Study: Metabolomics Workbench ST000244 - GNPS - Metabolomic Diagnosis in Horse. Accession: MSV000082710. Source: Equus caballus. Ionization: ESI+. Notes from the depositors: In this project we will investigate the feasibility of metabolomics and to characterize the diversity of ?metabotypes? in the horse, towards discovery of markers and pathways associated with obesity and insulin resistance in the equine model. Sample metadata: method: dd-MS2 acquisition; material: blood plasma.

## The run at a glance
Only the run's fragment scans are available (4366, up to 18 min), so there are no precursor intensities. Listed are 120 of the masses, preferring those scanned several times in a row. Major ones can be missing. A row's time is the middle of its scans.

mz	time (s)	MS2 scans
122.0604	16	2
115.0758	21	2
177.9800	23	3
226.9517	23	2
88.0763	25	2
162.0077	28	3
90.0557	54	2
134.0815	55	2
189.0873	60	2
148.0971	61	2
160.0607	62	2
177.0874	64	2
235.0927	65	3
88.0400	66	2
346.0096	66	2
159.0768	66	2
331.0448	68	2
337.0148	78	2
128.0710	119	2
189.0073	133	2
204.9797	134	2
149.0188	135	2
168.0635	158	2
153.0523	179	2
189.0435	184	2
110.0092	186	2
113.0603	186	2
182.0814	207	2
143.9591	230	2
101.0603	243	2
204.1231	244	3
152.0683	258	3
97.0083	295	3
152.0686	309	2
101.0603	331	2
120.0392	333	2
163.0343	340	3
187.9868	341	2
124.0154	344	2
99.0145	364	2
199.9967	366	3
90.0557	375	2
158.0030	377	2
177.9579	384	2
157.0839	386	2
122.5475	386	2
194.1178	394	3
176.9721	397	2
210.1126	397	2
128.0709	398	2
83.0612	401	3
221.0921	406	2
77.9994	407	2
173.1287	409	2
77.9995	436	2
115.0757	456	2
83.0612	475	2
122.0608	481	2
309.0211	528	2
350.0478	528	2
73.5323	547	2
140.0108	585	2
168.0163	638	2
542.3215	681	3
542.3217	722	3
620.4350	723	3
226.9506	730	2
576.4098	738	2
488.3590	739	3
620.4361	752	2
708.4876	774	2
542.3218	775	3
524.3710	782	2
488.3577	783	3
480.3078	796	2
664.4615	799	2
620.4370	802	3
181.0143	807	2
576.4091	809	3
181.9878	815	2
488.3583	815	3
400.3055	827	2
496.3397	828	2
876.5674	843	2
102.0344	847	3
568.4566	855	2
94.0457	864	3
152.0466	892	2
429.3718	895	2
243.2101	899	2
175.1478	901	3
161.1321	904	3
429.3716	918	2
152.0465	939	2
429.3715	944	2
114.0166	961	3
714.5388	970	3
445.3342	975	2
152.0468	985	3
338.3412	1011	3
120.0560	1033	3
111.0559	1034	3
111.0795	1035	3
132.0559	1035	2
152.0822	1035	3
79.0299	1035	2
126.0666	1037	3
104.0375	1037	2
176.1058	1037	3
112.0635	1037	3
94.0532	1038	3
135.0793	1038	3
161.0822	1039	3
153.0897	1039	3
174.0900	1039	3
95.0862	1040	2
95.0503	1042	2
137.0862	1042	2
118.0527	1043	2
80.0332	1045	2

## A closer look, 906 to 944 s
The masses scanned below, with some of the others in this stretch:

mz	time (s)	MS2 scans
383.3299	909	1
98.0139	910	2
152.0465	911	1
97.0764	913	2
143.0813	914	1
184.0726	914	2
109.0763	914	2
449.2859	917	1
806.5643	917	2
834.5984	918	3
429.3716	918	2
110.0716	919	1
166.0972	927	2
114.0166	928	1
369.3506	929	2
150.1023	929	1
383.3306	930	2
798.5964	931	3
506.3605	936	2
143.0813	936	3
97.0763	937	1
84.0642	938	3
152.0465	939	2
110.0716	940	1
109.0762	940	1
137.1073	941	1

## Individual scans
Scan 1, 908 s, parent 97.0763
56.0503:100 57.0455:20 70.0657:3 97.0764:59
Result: Composition C5H9N2+; not identified further. Estimated probability 1.00.
Peak assignments:
- 56.0503 C3H6N+
- 57.0455 C2H5N2+
- 97.0764 C5H9N2+ precursor

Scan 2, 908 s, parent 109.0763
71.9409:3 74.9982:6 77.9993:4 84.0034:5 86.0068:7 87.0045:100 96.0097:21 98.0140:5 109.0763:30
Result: Tentative composition C6H9N2+. This ion alone may not settle the call. Some main peaks are unassigned, so the spectrum may be mixed.

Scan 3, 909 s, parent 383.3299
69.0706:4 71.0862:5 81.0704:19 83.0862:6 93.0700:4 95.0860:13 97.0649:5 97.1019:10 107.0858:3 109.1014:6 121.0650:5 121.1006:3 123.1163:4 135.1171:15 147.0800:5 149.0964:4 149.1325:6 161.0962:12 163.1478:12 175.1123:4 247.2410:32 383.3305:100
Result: Composition C27H43O+; not identified further. Estimated probability 1.00. Likely class: Steroids and steroid derivatives.
Peak assignments:
- 69.0706 C5H9+
- 71.0862 C5H11+
- 81.0704 C6H9+
- 83.0862 C6H11+
- 93.0700 C7H9+
- 95.0860 C7H11+
- 97.0649 C6H9O+
- 97.1019 C7H13+
- 107.0858 C8H11+
- 109.1014 C8H13+
- 121.0650 C8H9O+
- 121.1006 C9H13+
- 123.1163 C9H15+
- 135.1171 C10H15+
- 147.0800 C10H11O+
- 149.0964 C10H13O+
- 149.1325 C11H17+
- 161.0962 C11H13O+
- 163.1478 C12H19+
- 175.1123 C12H15O+
- 383.3305 C27H43O+ precursor

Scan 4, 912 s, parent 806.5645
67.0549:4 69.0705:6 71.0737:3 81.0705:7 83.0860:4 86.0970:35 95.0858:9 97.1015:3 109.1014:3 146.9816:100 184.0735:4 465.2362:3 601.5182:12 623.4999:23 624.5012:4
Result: Ion C44H82NNaO8P+, likely [M+Na]+ of C44H82NO8P; structure open. Estimated probability 0.83. Likely class: Glycerophospholipids.
Peak assignments:
- 69.0705 C5H9+
- 81.0705 C6H9+
- 83.0860 C6H11+
- 86.0970 C5H12N+
- 95.0858 C7H11+
- 146.9816 C2H5NaO4P+

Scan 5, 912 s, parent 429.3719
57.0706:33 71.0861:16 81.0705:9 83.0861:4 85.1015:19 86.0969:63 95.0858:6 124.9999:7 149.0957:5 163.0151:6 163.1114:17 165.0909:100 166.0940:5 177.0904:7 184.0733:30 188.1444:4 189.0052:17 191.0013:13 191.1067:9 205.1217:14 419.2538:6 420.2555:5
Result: Low-mass fragments fit 95.0858 C7H11+, 86.0969 C5H12N+, 85.1015 C6H13+, 81.0705 C6H9+, 71.0861 C5H11+, 57.0706 C4H9+. No formula scored well. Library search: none.

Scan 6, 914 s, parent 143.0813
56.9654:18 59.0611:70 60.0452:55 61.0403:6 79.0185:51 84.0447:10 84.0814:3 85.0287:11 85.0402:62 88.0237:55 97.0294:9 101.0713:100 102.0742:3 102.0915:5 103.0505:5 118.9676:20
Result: Ion C6H11N2O2+, likely [M+H]+ of C6H10N2O2; structure open. Estimated probability 0.96.
Peak assignments:
- 59.0611 C2H7N2+
- 60.0452 C2H6NO+
- 79.0185 C5H3O+
- 84.0447 C4H6NO+
- 85.0287 C4H5O2+
- 85.0402 C3H5N2O+
- 97.0294 C5H5O2+
- 101.0713 C4H9N2O+
- 103.0505 C3H7N2O2+
Chance of each structure for C6H10N2O2 [M+H]+:
- 0.10 CC(=O)N=C(C)NC(C)=O (in silico)
- 0.90 something else

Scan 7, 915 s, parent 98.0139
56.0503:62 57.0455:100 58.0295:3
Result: No formula scored well. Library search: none.

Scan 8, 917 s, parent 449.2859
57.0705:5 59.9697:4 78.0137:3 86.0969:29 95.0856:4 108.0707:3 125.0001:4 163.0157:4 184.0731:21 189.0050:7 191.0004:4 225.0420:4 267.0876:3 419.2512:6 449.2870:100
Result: Low-mass fragments fit 95.0856 C7H11+, 86.0969 C5H12N+, 57.0705 C4H9+. No formula scored well. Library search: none.

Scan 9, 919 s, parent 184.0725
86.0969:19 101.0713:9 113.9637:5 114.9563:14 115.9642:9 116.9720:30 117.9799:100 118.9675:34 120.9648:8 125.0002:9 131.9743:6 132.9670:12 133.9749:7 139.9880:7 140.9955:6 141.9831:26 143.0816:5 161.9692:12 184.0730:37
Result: Tentative composition C5H15NO4P+. Some main peaks are unassigned, so the spectrum may be mixed.

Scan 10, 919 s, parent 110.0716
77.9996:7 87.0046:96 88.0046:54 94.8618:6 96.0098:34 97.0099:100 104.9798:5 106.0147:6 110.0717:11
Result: Tentative composition C5H8N3+. This spectrum alone may not be enough to confirm it. Some main peaks are unassigned, so the spectrum may be mixed.

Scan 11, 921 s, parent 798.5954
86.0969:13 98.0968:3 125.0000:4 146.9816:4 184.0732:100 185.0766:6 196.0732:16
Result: Tentative composition C45H85NO8P+.
Peak assignments:
- 86.0969 C5H12N+
- 184.0732 C5H15NO4P+
- 196.0732 C6H15NO4P+

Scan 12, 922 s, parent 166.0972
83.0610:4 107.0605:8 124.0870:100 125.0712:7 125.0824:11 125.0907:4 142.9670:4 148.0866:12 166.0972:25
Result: Ion C8H12N3O+, likely [M+H]+ of C8H11N3O; structure open. Estimated probability 0.88.
Peak assignments:
- 83.0610 C4H7N2+
- 107.0605 C6H7N2+
- 124.0870 C6H10N3+
- 125.0712 C6H9N2O+
- 148.0866 C8H10N3+
- 166.0972 C8H12N3O+ precursor
Chance of each structure for C8H11N3O [M+H]+:
- 0.09 N-(2,5-dimethylpyrimidin-4-yl)acetamide, CC(=O)Nc1nc(C)ncc1C (in silico)
- 0.04 CC(=O)Nc1cnc(C)nc1C (in silico)
- 0.04 CC(=O)Nc1nc(C)cnc1C (in silico)
- 0.83 something else

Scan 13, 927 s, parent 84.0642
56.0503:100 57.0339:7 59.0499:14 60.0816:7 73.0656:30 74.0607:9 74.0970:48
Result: No formula scored well. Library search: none.

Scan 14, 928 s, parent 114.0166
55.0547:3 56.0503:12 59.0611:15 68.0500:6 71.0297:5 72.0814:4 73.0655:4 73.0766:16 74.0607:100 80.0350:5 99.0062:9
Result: No formula scored well. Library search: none.

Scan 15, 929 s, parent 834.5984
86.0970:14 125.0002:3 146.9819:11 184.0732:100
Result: [M+H]+ of PC 40:6, C48H84NO8P. Estimated probability 0.97.
Peak assignments:
- 86.0970 C5H12N+
- 184.0732 C5H15NO4P+

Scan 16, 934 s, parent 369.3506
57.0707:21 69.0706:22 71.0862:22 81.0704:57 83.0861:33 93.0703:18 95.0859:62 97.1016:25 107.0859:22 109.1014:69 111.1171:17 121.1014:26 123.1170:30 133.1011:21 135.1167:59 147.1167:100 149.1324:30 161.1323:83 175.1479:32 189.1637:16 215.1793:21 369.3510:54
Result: Composition C27H45+; not identified further. Estimated probability 1.00.
Peak assignments:
- 57.0707 C4H9+
- 69.0706 C5H9+
- 71.0862 C5H11+
- 81.0704 C6H9+
- 83.0861 C6H11+
- 93.0703 C7H9+
- 95.0859 C7H11+
- 97.1016 C7H13+
- 107.0859 C8H11+
- 109.1014 C8H13+
- 111.1171 C8H15+
- 121.1014 C9H13+
- 123.1170 C9H15+
- 133.1011 C10H13+
- 135.1167 C10H15+
- 147.1167 C11H15+
- 149.1324 C11H17+
- 161.1323 C12H17+
- 175.1479 C13H19+
- 189.1637 C14H21+
- 215.1793 C16H23+
- 369.3510 C27H45+ precursor

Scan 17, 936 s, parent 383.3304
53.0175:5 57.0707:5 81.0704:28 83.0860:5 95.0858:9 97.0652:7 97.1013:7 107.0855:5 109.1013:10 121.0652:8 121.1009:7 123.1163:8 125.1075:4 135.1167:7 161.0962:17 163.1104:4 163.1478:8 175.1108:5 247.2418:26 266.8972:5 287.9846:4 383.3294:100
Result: Tentative: Cholest-4,6-Dien-3-One (C27H42O, [M+H]+), CC(C)CCCC(C)C1CCC2C3C=CC4=CC(=O)CCC4(C)C3CCC12C, or a close isomer. Alternative with the same formula: CC(C)CCCC(C)C1CCC2C3=CC=C4CC(=O)CCC4(C)C3CCC21C.
Peak assignments:
- 81.0704 C6H9+
- 83.0860 C6H11+
- 95.0858 C7H11+
- 97.0652 C6H9O+
- 107.0855 C8H11+
- 109.1013 C8H13+
- 121.1009 C9H13+
- 123.1163 C9H15+
- 135.1167 C10H15+
- 161.0962 C11H13O+
- 163.1478 C12H19+
- 247.2418 C18H31+
- 383.3294 C27H43O+ precursor

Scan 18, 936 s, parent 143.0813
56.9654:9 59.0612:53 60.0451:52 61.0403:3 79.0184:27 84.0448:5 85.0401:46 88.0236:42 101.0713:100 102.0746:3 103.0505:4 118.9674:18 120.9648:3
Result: Ion C6H11N2O2+, likely [M+H]+ of C6H10N2O2; structure open. Estimated probability 0.96.
Peak assignments:
- 59.0612 C2H7N2+
- 60.0451 C2H6NO+
- 79.0184 C5H3O+
- 84.0448 C4H6NO+
- 85.0401 C3H5N2O+
- 101.0713 C4H9N2O+
- 103.0505 C3H7N2O2+
Chance of each structure for C6H10N2O2 [M+H]+:
- 0.10 CC(=O)N=C(C)NC(C)=O (in silico)
- 0.90 something else

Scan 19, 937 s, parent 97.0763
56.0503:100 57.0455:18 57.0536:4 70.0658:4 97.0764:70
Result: Composition C5H9N2+; not identified further. Estimated probability 1.00. Likely class: Azoles.
Peak assignments:
- 56.0503 C3H6N+
- 57.0455 C2H5N2+
- 97.0764 C5H9N2+ precursor

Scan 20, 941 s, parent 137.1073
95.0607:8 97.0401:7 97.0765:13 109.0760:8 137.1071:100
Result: Ion C8H13N2+, likely [M+H]+ of C8H12N2; structure open. Estimated probability 0.94.
Peak assignments:
- 95.0607 C5H7N2+
- 97.0765 C5H9N2+
- 109.0760 C6H9N2+
- 137.1071 C8H13N2+ precursor
Chance of each structure for C8H12N2 [M+H]+:
- 0.24 3,5-dimethyl-1-prop-2-enylpyrazole, C=CCn1nc(C)cc1C
- 0.06 1-[(Z)-prop-1-enyl]-2,3-dihydropyridin-6-imine, CC=CN1CCC=CC1=N
- 0.05 1-cyclopropyl-4-ethylpyrazole, CCc1cnn(C2CC2)c1
- 0.65 something else

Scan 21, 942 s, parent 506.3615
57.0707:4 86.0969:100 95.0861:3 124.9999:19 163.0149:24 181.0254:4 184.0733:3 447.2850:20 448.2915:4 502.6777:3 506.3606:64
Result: Composition C26H53NO6P+; not identified further. Estimated probability 1.00. Likely class: Glycerophospholipids.
Peak assignments:
- 86.0969 C5H12N+
- 124.9999 C2H6O4P+
- 163.0149 C5H8O4P+
- 506.3606 C26H53NO6P+ precursor

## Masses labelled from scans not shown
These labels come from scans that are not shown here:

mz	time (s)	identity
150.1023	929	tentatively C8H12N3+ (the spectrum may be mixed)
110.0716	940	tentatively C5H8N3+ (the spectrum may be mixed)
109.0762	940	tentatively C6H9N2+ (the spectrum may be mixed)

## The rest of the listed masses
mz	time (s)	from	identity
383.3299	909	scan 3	C27H43O+
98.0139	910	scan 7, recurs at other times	not assigned (perhaps background, or a peak's tail)
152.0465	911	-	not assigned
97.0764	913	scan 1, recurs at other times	C5H9N2+ (perhaps background, or a peak's tail)
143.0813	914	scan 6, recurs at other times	probably C6H10N2O2 [M+H]+ (perhaps background, or a peak's tail)
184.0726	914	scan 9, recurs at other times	tentatively C5H15NO4P+ (the spectrum may be mixed) (perhaps background, or a peak's tail)
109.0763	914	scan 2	tentatively C6H9N2+ (the spectrum may be mixed)
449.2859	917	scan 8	not assigned
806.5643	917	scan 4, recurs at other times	probably C44H82NO8P [M+Na]+ (perhaps background, or a peak's tail)
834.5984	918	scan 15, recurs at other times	PC 40:6, C48H84NO8P [M+H]+ (perhaps background, or a peak's tail)
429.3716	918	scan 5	not assigned
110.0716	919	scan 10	tentatively C5H8N3+ (the spectrum may be mixed)
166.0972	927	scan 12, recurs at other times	probably C8H11N3O [M+H]+ (perhaps background, or a peak's tail)
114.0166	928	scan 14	not assigned
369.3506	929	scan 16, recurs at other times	C27H45+ (perhaps background, or a peak's tail)
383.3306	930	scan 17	tentatively Cholest-4,6-Dien-3-One or an isomer, C27H42O [M+H]+
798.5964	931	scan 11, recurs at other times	tentatively C45H85NO8P+ (perhaps background, or a peak's tail)
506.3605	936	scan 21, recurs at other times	C26H53NO6P+ (perhaps background, or a peak's tail)
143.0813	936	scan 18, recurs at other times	probably C6H10N2O2 [M+H]+ (perhaps background, or a peak's tail)
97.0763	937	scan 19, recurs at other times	C5H9N2+ (perhaps background, or a peak's tail)
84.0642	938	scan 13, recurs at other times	not assigned (perhaps background, or a peak's tail)
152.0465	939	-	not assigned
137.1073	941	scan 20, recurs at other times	probably C8H12N2 [M+H]+ (perhaps background, or a peak's tail)